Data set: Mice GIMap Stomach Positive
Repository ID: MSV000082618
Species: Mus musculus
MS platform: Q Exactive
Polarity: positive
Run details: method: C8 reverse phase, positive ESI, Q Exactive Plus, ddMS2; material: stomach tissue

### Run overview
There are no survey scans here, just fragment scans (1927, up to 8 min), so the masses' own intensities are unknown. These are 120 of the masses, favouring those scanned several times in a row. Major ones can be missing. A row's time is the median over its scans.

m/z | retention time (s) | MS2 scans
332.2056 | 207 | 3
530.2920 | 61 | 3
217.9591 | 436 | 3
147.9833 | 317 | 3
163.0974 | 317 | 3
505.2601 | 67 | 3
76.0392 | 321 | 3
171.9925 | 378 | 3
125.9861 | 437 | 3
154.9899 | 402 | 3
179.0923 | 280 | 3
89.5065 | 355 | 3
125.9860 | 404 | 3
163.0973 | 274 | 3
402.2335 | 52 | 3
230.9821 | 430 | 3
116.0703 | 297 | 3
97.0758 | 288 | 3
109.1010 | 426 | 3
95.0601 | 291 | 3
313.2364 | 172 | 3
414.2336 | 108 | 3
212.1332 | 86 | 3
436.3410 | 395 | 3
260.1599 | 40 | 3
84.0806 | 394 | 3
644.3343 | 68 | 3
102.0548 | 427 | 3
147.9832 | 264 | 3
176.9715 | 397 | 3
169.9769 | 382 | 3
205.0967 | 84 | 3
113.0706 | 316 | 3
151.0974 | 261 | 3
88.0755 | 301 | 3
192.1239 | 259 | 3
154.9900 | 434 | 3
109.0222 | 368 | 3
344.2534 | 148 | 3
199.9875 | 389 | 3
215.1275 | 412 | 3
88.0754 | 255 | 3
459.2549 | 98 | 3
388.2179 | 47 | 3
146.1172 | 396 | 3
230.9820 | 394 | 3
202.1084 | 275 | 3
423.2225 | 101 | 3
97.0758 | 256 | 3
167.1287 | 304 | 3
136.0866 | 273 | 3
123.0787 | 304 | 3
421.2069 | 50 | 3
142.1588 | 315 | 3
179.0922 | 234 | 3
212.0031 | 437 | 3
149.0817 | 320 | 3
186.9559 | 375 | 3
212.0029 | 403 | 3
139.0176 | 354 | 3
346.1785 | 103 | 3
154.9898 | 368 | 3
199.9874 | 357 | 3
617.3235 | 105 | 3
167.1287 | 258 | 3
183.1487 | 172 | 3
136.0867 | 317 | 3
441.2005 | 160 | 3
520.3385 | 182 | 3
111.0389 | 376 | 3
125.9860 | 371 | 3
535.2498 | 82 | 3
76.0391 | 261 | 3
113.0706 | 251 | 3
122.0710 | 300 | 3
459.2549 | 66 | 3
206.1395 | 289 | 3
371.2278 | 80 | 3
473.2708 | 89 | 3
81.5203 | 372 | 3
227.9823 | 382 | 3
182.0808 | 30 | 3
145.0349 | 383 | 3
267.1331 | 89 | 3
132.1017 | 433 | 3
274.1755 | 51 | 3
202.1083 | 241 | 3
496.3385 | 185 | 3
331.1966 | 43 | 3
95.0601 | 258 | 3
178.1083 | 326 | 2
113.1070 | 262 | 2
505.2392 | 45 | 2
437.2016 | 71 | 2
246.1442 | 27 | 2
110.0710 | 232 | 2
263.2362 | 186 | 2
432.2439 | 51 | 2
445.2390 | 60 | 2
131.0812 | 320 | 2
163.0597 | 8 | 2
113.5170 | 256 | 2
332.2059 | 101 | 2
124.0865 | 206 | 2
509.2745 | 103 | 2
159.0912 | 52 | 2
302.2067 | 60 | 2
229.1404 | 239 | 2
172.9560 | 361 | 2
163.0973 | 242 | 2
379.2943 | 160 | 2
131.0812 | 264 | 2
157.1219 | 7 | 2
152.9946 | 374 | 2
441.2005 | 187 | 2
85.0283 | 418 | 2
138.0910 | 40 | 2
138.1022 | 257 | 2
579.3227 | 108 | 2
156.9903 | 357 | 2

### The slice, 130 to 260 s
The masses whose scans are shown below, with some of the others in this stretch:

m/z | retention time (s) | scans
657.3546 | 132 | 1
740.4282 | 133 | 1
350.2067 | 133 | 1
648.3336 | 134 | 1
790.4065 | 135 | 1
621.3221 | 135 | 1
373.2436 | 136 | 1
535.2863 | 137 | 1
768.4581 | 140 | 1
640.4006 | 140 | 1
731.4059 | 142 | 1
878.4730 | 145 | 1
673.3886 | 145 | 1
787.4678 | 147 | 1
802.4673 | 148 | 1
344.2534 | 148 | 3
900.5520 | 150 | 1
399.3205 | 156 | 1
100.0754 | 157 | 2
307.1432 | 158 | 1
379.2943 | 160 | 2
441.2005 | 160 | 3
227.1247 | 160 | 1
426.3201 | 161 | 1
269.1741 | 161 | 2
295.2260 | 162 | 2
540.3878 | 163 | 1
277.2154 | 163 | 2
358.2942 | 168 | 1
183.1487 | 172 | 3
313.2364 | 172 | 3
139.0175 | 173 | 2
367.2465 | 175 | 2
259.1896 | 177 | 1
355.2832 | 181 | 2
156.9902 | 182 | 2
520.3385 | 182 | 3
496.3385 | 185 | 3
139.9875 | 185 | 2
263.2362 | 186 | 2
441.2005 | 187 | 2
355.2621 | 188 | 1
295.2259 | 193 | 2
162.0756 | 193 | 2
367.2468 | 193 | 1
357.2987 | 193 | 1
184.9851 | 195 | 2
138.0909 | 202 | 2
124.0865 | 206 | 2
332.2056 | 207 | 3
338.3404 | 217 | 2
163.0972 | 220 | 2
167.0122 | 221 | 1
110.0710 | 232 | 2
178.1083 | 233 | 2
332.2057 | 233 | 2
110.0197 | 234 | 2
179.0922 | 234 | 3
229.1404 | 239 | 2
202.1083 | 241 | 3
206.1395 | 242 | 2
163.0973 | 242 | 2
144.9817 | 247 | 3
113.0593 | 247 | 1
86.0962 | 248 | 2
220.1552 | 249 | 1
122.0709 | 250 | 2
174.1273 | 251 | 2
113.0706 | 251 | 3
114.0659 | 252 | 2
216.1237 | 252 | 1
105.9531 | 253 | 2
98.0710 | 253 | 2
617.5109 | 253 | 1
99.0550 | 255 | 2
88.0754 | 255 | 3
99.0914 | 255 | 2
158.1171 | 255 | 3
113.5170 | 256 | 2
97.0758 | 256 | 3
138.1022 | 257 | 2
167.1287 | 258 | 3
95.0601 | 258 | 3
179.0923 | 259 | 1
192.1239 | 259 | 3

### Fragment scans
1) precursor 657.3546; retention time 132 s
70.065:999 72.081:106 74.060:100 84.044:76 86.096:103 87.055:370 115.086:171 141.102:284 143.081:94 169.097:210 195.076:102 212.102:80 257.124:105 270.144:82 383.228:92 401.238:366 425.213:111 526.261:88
C28H49N8O10+; most likely C28H48N8O10 as [M+H]+. No structure assigned. Likely class: Polypeptides.
Peaks:
  70.065 C4H8N+
  72.081 C4H10N+
  74.060 C3H8NO+
  84.044 C4H6NO+
  86.096 C5H12N+
  87.055 C3H7N2O+
  115.086 C5H11N2O+
  141.102 C7H13N2O+
  143.081 C6H11N2O2+
  169.097 C8H13N2O2+
  195.076 C9H11N2O3+
  212.102 C9H14N3O3+
  257.124 C10H17N4O4+
  270.144 C12H20N3O4+
  526.261 C22H36N7O8+ (loss of C6H13NO2)

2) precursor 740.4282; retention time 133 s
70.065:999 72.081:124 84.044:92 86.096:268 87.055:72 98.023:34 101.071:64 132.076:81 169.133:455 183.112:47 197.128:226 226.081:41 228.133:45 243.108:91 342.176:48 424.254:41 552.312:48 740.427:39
C33H58N9O10+; most likely C33H57N9O10 as [M+H]+. No structure assigned. Likely class: Polypeptides.
Peaks:
  70.065 C4H8N+
  72.081 C4H10N+
  84.044 C4H6NO+
  86.096 C5H12N+
  87.055 C3H7N2O+
  101.071 C4H9N2O+
  132.076 C4H10N3O2+
  169.133 C9H17N2O+
  183.112 C9H15N2O2+
  197.128 C10H17N2O2+
  226.081 C9H12N3O4+
  228.133 C10H18N3O3+
  243.108 C9H15N4O4+
  552.312 C25H42N7O7+ (loss of C8H16N2O3)
  740.427 precursor

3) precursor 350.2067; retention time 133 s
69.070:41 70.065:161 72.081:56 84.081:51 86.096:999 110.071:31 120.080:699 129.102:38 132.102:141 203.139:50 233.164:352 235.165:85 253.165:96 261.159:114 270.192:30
[M+H]+ of C18H27N3O4; a weak lead is Phe-Ile-Ala, CCC(C)C(NC(=O)C(N)Cc1ccccc1)C(=O)NC(C)C(=O)O or something close to it. Likely class: Polypeptides.
Peaks:
  69.070 C5H9+
  70.065 C4H8N+
  72.081 C4H10N+
  84.081 C5H10N+
  86.096 C5H12N+
  120.080 C8H10N+
  132.102 C6H14NO2+
  203.139 C9H19N2O3+ (loss of C9H9NO)
  233.164 C14H21N2O+ (loss of C4H7NO3)
  235.165 C10H23N2O4+ (loss of C8H5N)
  261.159 C15H21N2O2+ (loss of C3H7NO2)
Candidates for C18H27N3O4 [M+H]+, with the chance of each:
  Phe-Ile-Ala, CCC(C)C(NC(=O)C(N)Cc1ccccc1)C(=O)NC(C)C(=O)O: 6%
  Leu-Phe-Ala, CC(C)CC(N)C(=O)NC(Cc1ccccc1)C(=O)NC(C)C(=O)O: 6%
  Ile-Phe-Ala, CCC(C)C(N)C(=O)NC(Cc1ccccc1)C(=O)NC(C)C(=O)O: 4%
  Phe-Ala-Ile, CCC(C)C(NC(=O)C(C)NC(=O)C(N)Cc1ccccc1)C(=O)O: 3%
  other: 81%

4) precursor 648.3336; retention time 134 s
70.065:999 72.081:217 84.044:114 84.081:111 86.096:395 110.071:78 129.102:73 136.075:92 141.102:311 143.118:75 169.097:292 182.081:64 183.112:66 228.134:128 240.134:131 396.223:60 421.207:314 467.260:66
C30H46N7O9+; most likely C30H45N7O9 as [M+H]+. No structure assigned.
Peaks:
  70.065 C4H8N+
  72.081 C4H10N+
  84.044 C4H6NO+
  84.081 C5H10N+
  86.096 C5H12N+
  110.071 C5H8N3+
  129.102 C6H13N2O+
  136.075 C8H10NO+
  141.102 C7H13N2O+
  143.118 C7H15N2O+
  169.097 C8H13N2O2+
  182.081 C9H12NO3+
  183.112 C9H15N2O2+
  228.134 C10H18N3O3+
  240.134 C11H18N3O3+
  421.207 C20H29N4O6+
  467.260 C21H35N6O6+ (loss of C9H11NO3)
Candidates for C30H45N7O9 [M+H]+, with the chance of each:
  CC(C)CC(N)C(=O)NC(CC(N)=O)C(=O)N1CCCC1C(=O)NC(C)C(=O)NC(C)C(=O)NC(Cc1ccc(O)cc1)C(=O)O (in silico): 15%
  other: 85%

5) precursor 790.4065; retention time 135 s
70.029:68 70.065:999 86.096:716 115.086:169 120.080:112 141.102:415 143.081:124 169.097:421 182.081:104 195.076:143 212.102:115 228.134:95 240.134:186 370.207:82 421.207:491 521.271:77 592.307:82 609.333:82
Tentative composition C36H56N9O11+.
Peaks:
  70.029 C3H4NO+
  70.065 C4H8N+
  86.096 C5H12N+
  115.086 C5H11N2O+
  120.080 C8H10N+
  141.102 C7H13N2O+
  143.081 C6H11N2O2+
  169.097 C8H13N2O2+
  182.081 C9H12NO3+
  195.076 C9H11N2O3+
  212.102 C9H14N3O3+
  228.134 C10H18N3O3+
  240.134 C11H18N3O3+
  592.307 C27H42N7O8+ (loss of C9H14N2O3)
  609.333 C27H45N8O8+ (loss of C9H11NO3)

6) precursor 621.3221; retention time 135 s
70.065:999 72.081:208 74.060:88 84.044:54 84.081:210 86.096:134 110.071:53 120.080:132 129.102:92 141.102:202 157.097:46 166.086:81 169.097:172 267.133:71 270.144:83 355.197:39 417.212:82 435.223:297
C29H45N6O9+; most likely C29H44N6O9 as [M+H]+. No structure assigned. Likely class: Polypeptides.
Peaks:
  70.065 C4H8N+
  72.081 C4H10N+
  74.060 C3H8NO+
  84.044 C4H6NO+
  84.081 C5H10N+
  86.096 C5H12N+
  110.071 C5H8N3+
  120.080 C8H10N+
  129.102 C6H13N2O+
  141.102 C7H13N2O+
  157.097 C7H13N2O2+
  166.086 C9H12NO2+
  169.097 C8H13N2O2+
  267.133 C13H19N2O4+
  270.144 C12H20N3O4+
  435.223 C21H31N4O6+ (loss of C8H14N2O3)
Candidates for C29H44N6O9 [M+H]+, with the chance of each:
  CC(NC(=O)C1CCCN1C(=O)C(CO)NC(=O)C(N)C(C)C)C(=O)NC(C(=O)NC(Cc1ccccc1)C(=O)O)C(C)O (in silico): 12%
  other: 88%

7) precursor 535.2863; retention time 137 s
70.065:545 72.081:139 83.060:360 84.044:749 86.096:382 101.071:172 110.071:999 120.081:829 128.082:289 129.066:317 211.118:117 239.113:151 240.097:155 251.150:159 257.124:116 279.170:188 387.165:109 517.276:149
C25H39N6O7+; most likely C25H38N6O7 as [M+H]+. No structure assigned. Likely class: Polypeptides.
Peaks:
  70.065 C4H8N+
  72.081 C4H10N+
  83.060 C4H7N2+
  84.044 C4H6NO+
  86.096 C5H12N+
  101.071 C4H9N2O+
  110.071 C5H8N3+
  120.081 C8H10N+
  128.082 C5H10N3O+
  129.066 C5H9N2O2+
  211.118 C9H15N4O2+
  239.113 C10H15N4O3+
  240.097 C10H14N3O4+
  251.150 C12H19N4O2+
  257.124 C10H17N4O4+
  279.170 C15H23N2O3+
  387.165 C19H23N4O5+ (loss of C6H16N2O2)
  517.276 C25H37N6O6+ (loss of H2O)
Candidates for C25H38N6O7 [M+H]+, with the chance of each:
  CCC(C)C(NC(=O)C(Cc1ccccc1)NC(=O)C(CCC(N)=O)NC(=O)C(N)CCC(N)=O)C(=O)O (in silico): 7%
  CC(C)CC(NC(=O)C(Cc1ccccc1)NC(=O)C(CCC(N)=O)NC(=O)C(N)CCC(N)=O)C(=O)O (in silico): 7%
  other: 86%

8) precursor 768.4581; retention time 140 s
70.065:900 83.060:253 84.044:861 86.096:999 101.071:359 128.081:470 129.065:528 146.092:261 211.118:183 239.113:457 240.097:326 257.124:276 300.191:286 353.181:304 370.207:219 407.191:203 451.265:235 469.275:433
By mass alone: 146.092 C5H12N3O2+, 129.065 C5H9N2O2+, 128.081 C5H10N3O+, 101.071 C4H9N2O+, 86.096 C5H12N+, 84.044 C4H6NO+, 83.060 C4H7N2+, 70.065 C4H8N+. Commonly read as 86.096 (leucine or isoleucine immonium), 84.044 (glutamate or glutamine fragment), 70.065 (proline immonium), though other structures fit. Formula: undetermined. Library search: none.

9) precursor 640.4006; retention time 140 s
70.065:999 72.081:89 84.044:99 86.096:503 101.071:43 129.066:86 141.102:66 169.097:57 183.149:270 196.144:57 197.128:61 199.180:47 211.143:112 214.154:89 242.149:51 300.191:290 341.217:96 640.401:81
C30H54N7O8+; most likely C30H53N7O8 as [M+H]+. No structure assigned.
Peaks:
  70.065 C4H8N+
  72.081 C4H10N+
  84.044 C4H6NO+
  86.096 C5H12N+
  101.071 C4H9N2O+
  129.066 C5H9N2O2+
  141.102 C7H13N2O+
  169.097 C8H13N2O2+
  183.149 C10H19N2O+
  196.144 C10H18N3O+
  197.128 C10H17N2O2+
  199.180 C11H23N2O+
  211.143 C11H19N2O2+
  214.154 C10H20N3O2+
  242.149 C11H20N3O3+
  300.191 C14H26N3O4+
  640.401 precursor

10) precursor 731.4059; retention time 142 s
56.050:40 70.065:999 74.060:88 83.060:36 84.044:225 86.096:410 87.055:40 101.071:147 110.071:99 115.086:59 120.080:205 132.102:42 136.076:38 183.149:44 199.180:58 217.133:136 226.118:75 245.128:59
[M+H]+ of C35H54N8O9; a weak lead is CC(C)CC(N)C(=O)N1CCCC1C(=O)NC(Cc1ccccc1)C(=O)NC(CC(N)=O)C(=O)NC(CCC(N)=O)C(=O)NC(CC(C)C)C(=O)O or something close to it. Likely class: Polypeptides. A better scan would help confirm this.
Peaks:
  70.065 C4H8N+
  74.060 C3H8NO+
  84.044 C4H6NO+
  86.096 C5H12N+
  101.071 C4H9N2O+
  110.071 C5H8N3+
  115.086 C5H11N2O+
  120.080 C8H10N+
  132.102 C6H14NO2+
  183.149 C10H19N2O+
  199.180 C11H23N2O+
  217.133 C13H17N2O+
  226.118 C10H16N3O3+
  245.128 C14H17N2O2+
Candidates for C35H54N8O9 [M+H]+, with the chance of each:
  CC(C)CC(N)C(=O)N1CCCC1C(=O)NC(Cc1ccccc1)C(=O)NC(CC(N)=O)C(=O)NC(CCC(N)=O)C(=O)NC(CC(C)C)C(=O)O: 22%
  other: 78%

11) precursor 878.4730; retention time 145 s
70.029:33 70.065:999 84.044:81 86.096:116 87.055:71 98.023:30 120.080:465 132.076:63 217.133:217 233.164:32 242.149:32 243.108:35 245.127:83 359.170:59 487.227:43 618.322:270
C44H64N9O10+; most likely C44H63N9O10 as [M+H]+. No structure assigned.
Peaks:
  70.065 C4H8N+
  84.044 C4H6NO+
  86.096 C5H12N+
  87.055 C3H7N2O+
  120.080 C8H10N+
  132.076 C4H10N3O2+
  217.133 C13H17N2O+
  245.127 C14H17N2O2+
  618.322 C29H44N7O8+

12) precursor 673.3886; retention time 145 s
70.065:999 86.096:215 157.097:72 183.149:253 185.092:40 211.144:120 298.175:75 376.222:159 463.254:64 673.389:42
C34H53N6O8+; most likely C34H52N6O8 as [M+H]+. No structure assigned.
Peaks:
  70.065 C4H8N+
  86.096 C5H12N+
  157.097 C7H13N2O2+
  183.149 C10H19N2O+
  211.144 C11H19N2O2+
  298.175 C14H24N3O4+
  376.222 C20H30N3O4+
  463.254 C23H35N4O6+
  673.389 precursor

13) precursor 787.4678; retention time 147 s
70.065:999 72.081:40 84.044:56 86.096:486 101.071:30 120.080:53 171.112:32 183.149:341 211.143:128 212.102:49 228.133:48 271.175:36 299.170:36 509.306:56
By mass alone: 120.080 C8H10N+, 86.096 C5H12N+, 84.044 C4H6NO+, 70.065 C4H8N+. Commonly read as 86.096 (leucine or isoleucine immonium), 70.065 (proline immonium), though other structures fit. Formula: undetermined. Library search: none.

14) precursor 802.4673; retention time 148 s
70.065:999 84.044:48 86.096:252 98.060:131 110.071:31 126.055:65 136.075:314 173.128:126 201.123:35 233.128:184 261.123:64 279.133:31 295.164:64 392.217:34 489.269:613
Tentative composition C40H64N7O10+.
Peaks:
  70.065 C4H8N+
  84.044 C4H6NO+
  86.096 C5H12N+
  98.060 C5H8NO+
  126.055 C6H8NO2+
  136.075 C8H10NO+
  173.128 C8H17N2O2+
  233.128 C13H17N2O2+
  261.123 C14H17N2O3+
  295.164 C15H23N2O4+

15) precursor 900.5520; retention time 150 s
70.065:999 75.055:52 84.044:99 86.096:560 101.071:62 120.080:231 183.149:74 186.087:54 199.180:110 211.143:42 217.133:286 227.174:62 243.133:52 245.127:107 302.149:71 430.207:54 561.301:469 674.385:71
By mass alone: 120.080 C8H10N+, 101.071 C4H9N2O+, 86.096 C5H12N+, 84.044 C4H6NO+, 75.055 C2H7N2O+, 70.065 C4H8N+. Commonly read as 120.080 (phenylalanine immonium), 86.096 (leucine or isoleucine immonium), 70.065 (proline immonium), though other structures fit. Formula: undetermined. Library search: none.

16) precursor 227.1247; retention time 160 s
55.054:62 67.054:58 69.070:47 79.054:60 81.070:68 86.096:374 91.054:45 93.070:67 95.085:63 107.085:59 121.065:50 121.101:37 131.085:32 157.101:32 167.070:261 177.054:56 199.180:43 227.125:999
By mass alone: 167.070 C9H11O3+, 86.096 C5H12N+, 69.070 C5H9+, 55.054 C4H7+. Commonly read as 86.096 (leucine or isoleucine immonium), though other structures fit. Formula: undetermined. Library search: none.

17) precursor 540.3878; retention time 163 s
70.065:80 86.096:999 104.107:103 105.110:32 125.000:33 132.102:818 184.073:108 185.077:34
Ranked ion formulas (unconfirmed): C30H54NO7+, score 0.83. If right, neutral C30H53NO7, [M+H]+. Assuming C30H54NO7+: fragments: 132.102 C6H14NO2+, 104.107 C5H14NO+, 86.096 C5H12N+, 70.065 C4H8N+. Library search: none.

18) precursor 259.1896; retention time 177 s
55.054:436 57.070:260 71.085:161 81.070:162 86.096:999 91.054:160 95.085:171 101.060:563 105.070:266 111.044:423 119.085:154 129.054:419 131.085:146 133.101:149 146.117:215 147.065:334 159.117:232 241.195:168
By mass alone: 147.065 C6H11O4+, 129.054 C6H9O3+, 101.060 C5H9O2+, 95.085 C7H11+, 86.096 C5H12N+, 81.070 C6H9+, 71.085 C5H11+, 57.070 C4H9+, 55.054 C4H7+. Commonly read as 86.096 (leucine or isoleucine immonium), though other structures fit. Formula: undetermined. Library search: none.

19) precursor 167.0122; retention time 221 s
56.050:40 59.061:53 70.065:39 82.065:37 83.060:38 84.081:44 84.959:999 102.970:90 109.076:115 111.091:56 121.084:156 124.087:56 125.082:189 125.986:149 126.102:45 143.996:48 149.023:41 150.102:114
By mass alone: 59.061 C2H7N2+. Formula: undetermined. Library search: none.

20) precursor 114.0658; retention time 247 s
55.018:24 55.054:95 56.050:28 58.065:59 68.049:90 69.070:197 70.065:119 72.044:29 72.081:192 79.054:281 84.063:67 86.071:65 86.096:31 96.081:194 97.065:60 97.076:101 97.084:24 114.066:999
The ion is C4H8N3O+.

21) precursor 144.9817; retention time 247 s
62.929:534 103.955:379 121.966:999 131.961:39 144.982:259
Likely inorganic or metal-containing ion.

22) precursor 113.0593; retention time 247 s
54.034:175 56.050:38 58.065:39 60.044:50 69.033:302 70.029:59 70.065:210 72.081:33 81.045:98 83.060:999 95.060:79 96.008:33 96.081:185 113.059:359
By mass alone: 83.060 C4H7N2+, 81.045 C4H5N2+, 70.029 C3H4NO+, 69.033 C4H5O+, 54.034 C3H4N+. Formula: undetermined. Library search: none.

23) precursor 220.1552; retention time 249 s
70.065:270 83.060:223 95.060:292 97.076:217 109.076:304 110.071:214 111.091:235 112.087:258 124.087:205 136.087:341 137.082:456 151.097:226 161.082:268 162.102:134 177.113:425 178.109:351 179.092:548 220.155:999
Tentative composition C11H18N5+.
Peaks:
  70.065 C4H8N+ (loss of C7H10N4)
  83.060 C4H7N2+ (loss of C7H11N3)
  95.060 C5H7N2+ (loss of C6H11N3)
  97.076 C5H9N2+ (loss of C6H9N3)
  109.076 C6H9N2+ (loss of C5H9N3)
  110.071 C5H8N3+ (loss of C6H10N2)
  111.091 C6H11N2+ (loss of C5H7N3)
  112.087 C5H10N3+ (loss of C6H8N2)
  124.087 C6H10N3+ (loss of C5H8N2)
  136.087 C7H10N3+ (loss of C4H8N2)
  137.082 C6H9N4+ (loss of C5H9N)
  151.097 C7H11N4+ (loss of C4H7N)
  161.082 C8H9N4+ (loss of C3H9N)
  162.102 C9H12N3+ (loss of C2H6N2)
  178.109 C8H12N5+ (loss of C3H6)
  220.155 precursor

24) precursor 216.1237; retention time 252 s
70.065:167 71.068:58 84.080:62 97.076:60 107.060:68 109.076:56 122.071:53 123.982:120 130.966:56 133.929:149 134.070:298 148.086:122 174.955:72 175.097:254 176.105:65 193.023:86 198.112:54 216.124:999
Tentative composition C11H14N5+.
Peaks:
  70.065 C4H8N+ (loss of C7H6N4)
  84.080 C5H10N+ (loss of C6H4N4)
  97.076 C5H9N2+ (loss of C6H5N3)
  107.060 C6H7N2+ (loss of C5H7N3)
  109.076 C6H9N2+ (loss of C5H5N3)
  122.071 C6H8N3+ (loss of C5H6N2)
  134.070 C7H8N3+ (loss of C4H6N2)
  148.086 C8H10N3+ (loss of C3H4N2)
  175.097 C9H11N4+ (loss of C2H3N)
  176.105 C9H12N4+•
  216.124 precursor

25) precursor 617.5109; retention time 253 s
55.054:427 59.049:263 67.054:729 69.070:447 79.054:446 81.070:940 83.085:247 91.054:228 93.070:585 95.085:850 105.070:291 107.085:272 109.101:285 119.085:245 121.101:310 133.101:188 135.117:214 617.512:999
Tentative composition C39H69O5+.
Peaks:
  55.054 C4H7+
  59.049 C3H7O+
  67.054 C5H7+
  69.070 C5H9+
  79.054 C6H7+
  81.070 C6H9+
  83.085 C6H11+
  91.054 C7H7+
  93.070 C7H9+
  95.085 C7H11+
  105.070 C8H9+
  107.085 C8H11+
  109.101 C8H13+
  119.085 C9H11+
  121.101 C9H13+
  133.101 C10H13+
  135.117 C10H15+
  617.512 precursor

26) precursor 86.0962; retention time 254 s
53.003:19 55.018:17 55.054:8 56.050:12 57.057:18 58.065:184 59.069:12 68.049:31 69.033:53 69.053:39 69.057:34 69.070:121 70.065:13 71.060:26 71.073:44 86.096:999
C5H12N+; most likely C5H11N as [M+H]+. No structure assigned. Likely class: Organonitrogen compounds.
Peaks:
  55.054 C4H7+ (loss of CH5N)
  56.050 C3H6N+ (loss of C2H6)
  58.065 C3H8N+ (loss of C2H4)
  69.070 C5H9+ (loss of NH3)
  70.065 C4H8N+ (loss of CH4)
  86.096 precursor

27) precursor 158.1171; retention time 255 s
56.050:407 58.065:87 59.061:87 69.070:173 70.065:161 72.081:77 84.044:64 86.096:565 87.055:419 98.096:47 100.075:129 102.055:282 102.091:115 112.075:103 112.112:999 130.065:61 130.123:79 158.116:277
C8H16NO2+; most likely C8H15NO2 as [M+H]+. No structure assigned.
Peaks:
  56.050 C3H6N+ (loss of C5H10O2)
  58.065 C3H8N+ (loss of C5H8O2)
  69.070 C5H9+ (loss of C3H7NO2)
  70.065 C4H8N+ (loss of C4H8O2)
  72.081 C4H10N+ (loss of C4H6O2)
  84.044 C4H6NO+ (loss of C4H10O)
  86.096 C5H12N+ (loss of C3H4O2)
  98.096 C6H12N+ (loss of C2H4O2)
  100.075 C5H10NO+ (loss of C3H6O)
  102.055 C4H8NO2+ (loss of C4H8)
  102.091 C5H12NO+ (loss of C3H4O)
  112.075 C6H10NO+ (loss of C2H6O)
  112.112 C7H14N+ (loss of CH2O2)
  130.123 C7H16NO+ (loss of CO)
  158.116 precursor
Candidates for C8H15NO2 [M+H]+, with the chance of each:
  2-(ethenylamino)-4-methylpentanoic acid, C=CNC(CC(C)C)C(=O)O: 13%
  2-methyl-4-(2-methylpropyl)-1,3-oxazolidin-5-one, CC(C)CC1NC(C)OC1=O: 4%
  other: 83%

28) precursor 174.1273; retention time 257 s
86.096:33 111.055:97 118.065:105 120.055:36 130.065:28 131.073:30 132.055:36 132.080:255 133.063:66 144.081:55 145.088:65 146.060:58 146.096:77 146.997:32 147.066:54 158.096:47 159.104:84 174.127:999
[M+H]+ of C12H15N, probably 2,2,4-Trimethyl-1,2-dihydroquinoline, CC1=CC(C)(C)Nc2ccccc21. Likely class: Quinolines and derivatives.
Peaks:
  86.096 C5H12N+ (loss of C7H4)
  118.065 C8H8N+ (loss of C4H8)
  130.065 C9H8N+ (loss of C3H8)
  131.073 C9H9N+•
  132.080 C9H10N+ (loss of C3H6)
  144.081 C10H10N+ (loss of C2H6)
  145.088 C10H11N+•
  146.096 C10H12N+ (loss of C2H4)
  158.096 C11H12N+ (loss of CH4)
  159.104 C11H13N+•
  174.127 precursor
Candidates for C12H15N [M+H]+, with the chance of each:
  2,2,4-Trimethyl-1,2-dihydroquinoline, CC1=CC(C)(C)Nc2ccccc21: 80%
  other: 20%

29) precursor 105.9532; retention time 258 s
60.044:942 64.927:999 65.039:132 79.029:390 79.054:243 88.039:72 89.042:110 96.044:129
Formula: undetermined. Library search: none.

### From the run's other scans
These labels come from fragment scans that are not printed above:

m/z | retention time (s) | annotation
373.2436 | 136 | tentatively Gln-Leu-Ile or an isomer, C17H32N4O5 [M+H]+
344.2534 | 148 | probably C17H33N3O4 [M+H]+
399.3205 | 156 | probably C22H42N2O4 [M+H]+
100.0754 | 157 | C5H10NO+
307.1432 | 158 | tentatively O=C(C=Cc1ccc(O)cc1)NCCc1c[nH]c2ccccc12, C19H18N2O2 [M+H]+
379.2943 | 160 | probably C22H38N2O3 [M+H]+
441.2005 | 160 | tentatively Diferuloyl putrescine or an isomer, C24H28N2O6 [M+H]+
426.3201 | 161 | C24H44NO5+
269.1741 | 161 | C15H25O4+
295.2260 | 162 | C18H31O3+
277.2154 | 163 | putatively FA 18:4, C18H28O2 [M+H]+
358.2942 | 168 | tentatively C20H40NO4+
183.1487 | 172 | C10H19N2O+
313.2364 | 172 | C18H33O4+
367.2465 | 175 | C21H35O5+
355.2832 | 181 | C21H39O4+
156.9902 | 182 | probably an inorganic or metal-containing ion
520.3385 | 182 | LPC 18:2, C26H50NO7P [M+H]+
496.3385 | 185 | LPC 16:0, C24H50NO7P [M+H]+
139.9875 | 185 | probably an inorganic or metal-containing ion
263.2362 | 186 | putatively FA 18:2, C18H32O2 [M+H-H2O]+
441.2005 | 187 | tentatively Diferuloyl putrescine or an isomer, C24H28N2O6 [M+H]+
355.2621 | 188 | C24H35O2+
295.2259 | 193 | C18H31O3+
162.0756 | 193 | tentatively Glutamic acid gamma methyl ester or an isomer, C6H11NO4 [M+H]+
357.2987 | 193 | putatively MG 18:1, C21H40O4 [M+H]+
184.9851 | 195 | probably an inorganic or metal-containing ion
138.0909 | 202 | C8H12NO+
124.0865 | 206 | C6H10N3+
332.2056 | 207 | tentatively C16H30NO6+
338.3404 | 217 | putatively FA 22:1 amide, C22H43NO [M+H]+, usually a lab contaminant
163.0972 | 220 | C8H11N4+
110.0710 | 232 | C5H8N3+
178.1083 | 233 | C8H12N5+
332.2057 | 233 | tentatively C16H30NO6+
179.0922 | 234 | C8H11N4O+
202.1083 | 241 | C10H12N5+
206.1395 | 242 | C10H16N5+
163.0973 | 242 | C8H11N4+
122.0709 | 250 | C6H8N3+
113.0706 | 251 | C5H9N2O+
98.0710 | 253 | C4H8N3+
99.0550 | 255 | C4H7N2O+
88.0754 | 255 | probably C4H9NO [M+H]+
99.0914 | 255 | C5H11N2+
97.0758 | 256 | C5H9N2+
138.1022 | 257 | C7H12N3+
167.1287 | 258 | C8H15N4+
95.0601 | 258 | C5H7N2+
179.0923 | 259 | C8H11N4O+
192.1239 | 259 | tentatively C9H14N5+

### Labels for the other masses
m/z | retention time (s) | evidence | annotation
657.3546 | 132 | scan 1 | probably C28H48N8O10 [M+H]+
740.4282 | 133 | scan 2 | probably C33H57N9O10 [M+H]+
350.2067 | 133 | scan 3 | tentatively Phe-Ile-Ala or an isomer, C18H27N3O4 [M+H]+
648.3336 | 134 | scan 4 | probably C30H45N7O9 [M+H]+
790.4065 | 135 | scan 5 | tentatively C36H56N9O11+
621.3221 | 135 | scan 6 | probably C29H44N6O9 [M+H]+
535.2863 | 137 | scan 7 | probably C25H38N6O7 [M+H]+
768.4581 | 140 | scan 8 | unknown
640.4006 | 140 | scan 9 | probably C30H53N7O8 [M+H]+
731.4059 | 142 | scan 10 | tentatively CC(C)CC(N)C(=O)N1CCCC1C(=O)NC(Cc1ccccc1)C(=O)NC(CC(N)=O)C(=O)NC(CCC(N)=O)C(=O)NC(CC(C)C)C(=O)O or an isomer, C35H54N8O9 [M+H]+
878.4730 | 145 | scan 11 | probably C44H63N9O10 [M+H]+
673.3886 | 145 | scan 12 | probably C34H52N6O8 [M+H]+
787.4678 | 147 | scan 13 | unknown
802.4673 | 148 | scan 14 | tentatively C40H64N7O10+
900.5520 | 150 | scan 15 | unknown
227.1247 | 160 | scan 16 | unknown
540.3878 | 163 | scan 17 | unknown
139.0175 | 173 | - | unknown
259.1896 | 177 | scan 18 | unknown
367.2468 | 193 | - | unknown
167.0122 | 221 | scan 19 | unknown
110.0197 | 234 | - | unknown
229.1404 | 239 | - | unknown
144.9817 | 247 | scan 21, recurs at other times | probably an inorganic or metal-containing ion (perhaps background, or a peak's tail)
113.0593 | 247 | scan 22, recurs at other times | unknown (perhaps background, or a peak's tail)
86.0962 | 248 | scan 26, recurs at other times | probably C5H11N [M+H]+ (perhaps background, or a peak's tail)
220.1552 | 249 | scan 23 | tentatively C11H18N5+
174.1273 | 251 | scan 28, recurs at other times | likely 2,2,4-Trimethyl-1,2-dihydroquinoline, C12H15N [M+H]+, usually a lab contaminant (perhaps background, or a peak's tail)
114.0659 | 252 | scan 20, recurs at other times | probably C4H8N3O+ (perhaps background, or a peak's tail)
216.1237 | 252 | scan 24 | tentatively C11H14N5+
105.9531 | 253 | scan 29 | unknown
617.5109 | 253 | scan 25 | tentatively C39H69O5+
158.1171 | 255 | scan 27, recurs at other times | probably C8H15NO2 [M+H]+ (perhaps background, or a peak's tail)
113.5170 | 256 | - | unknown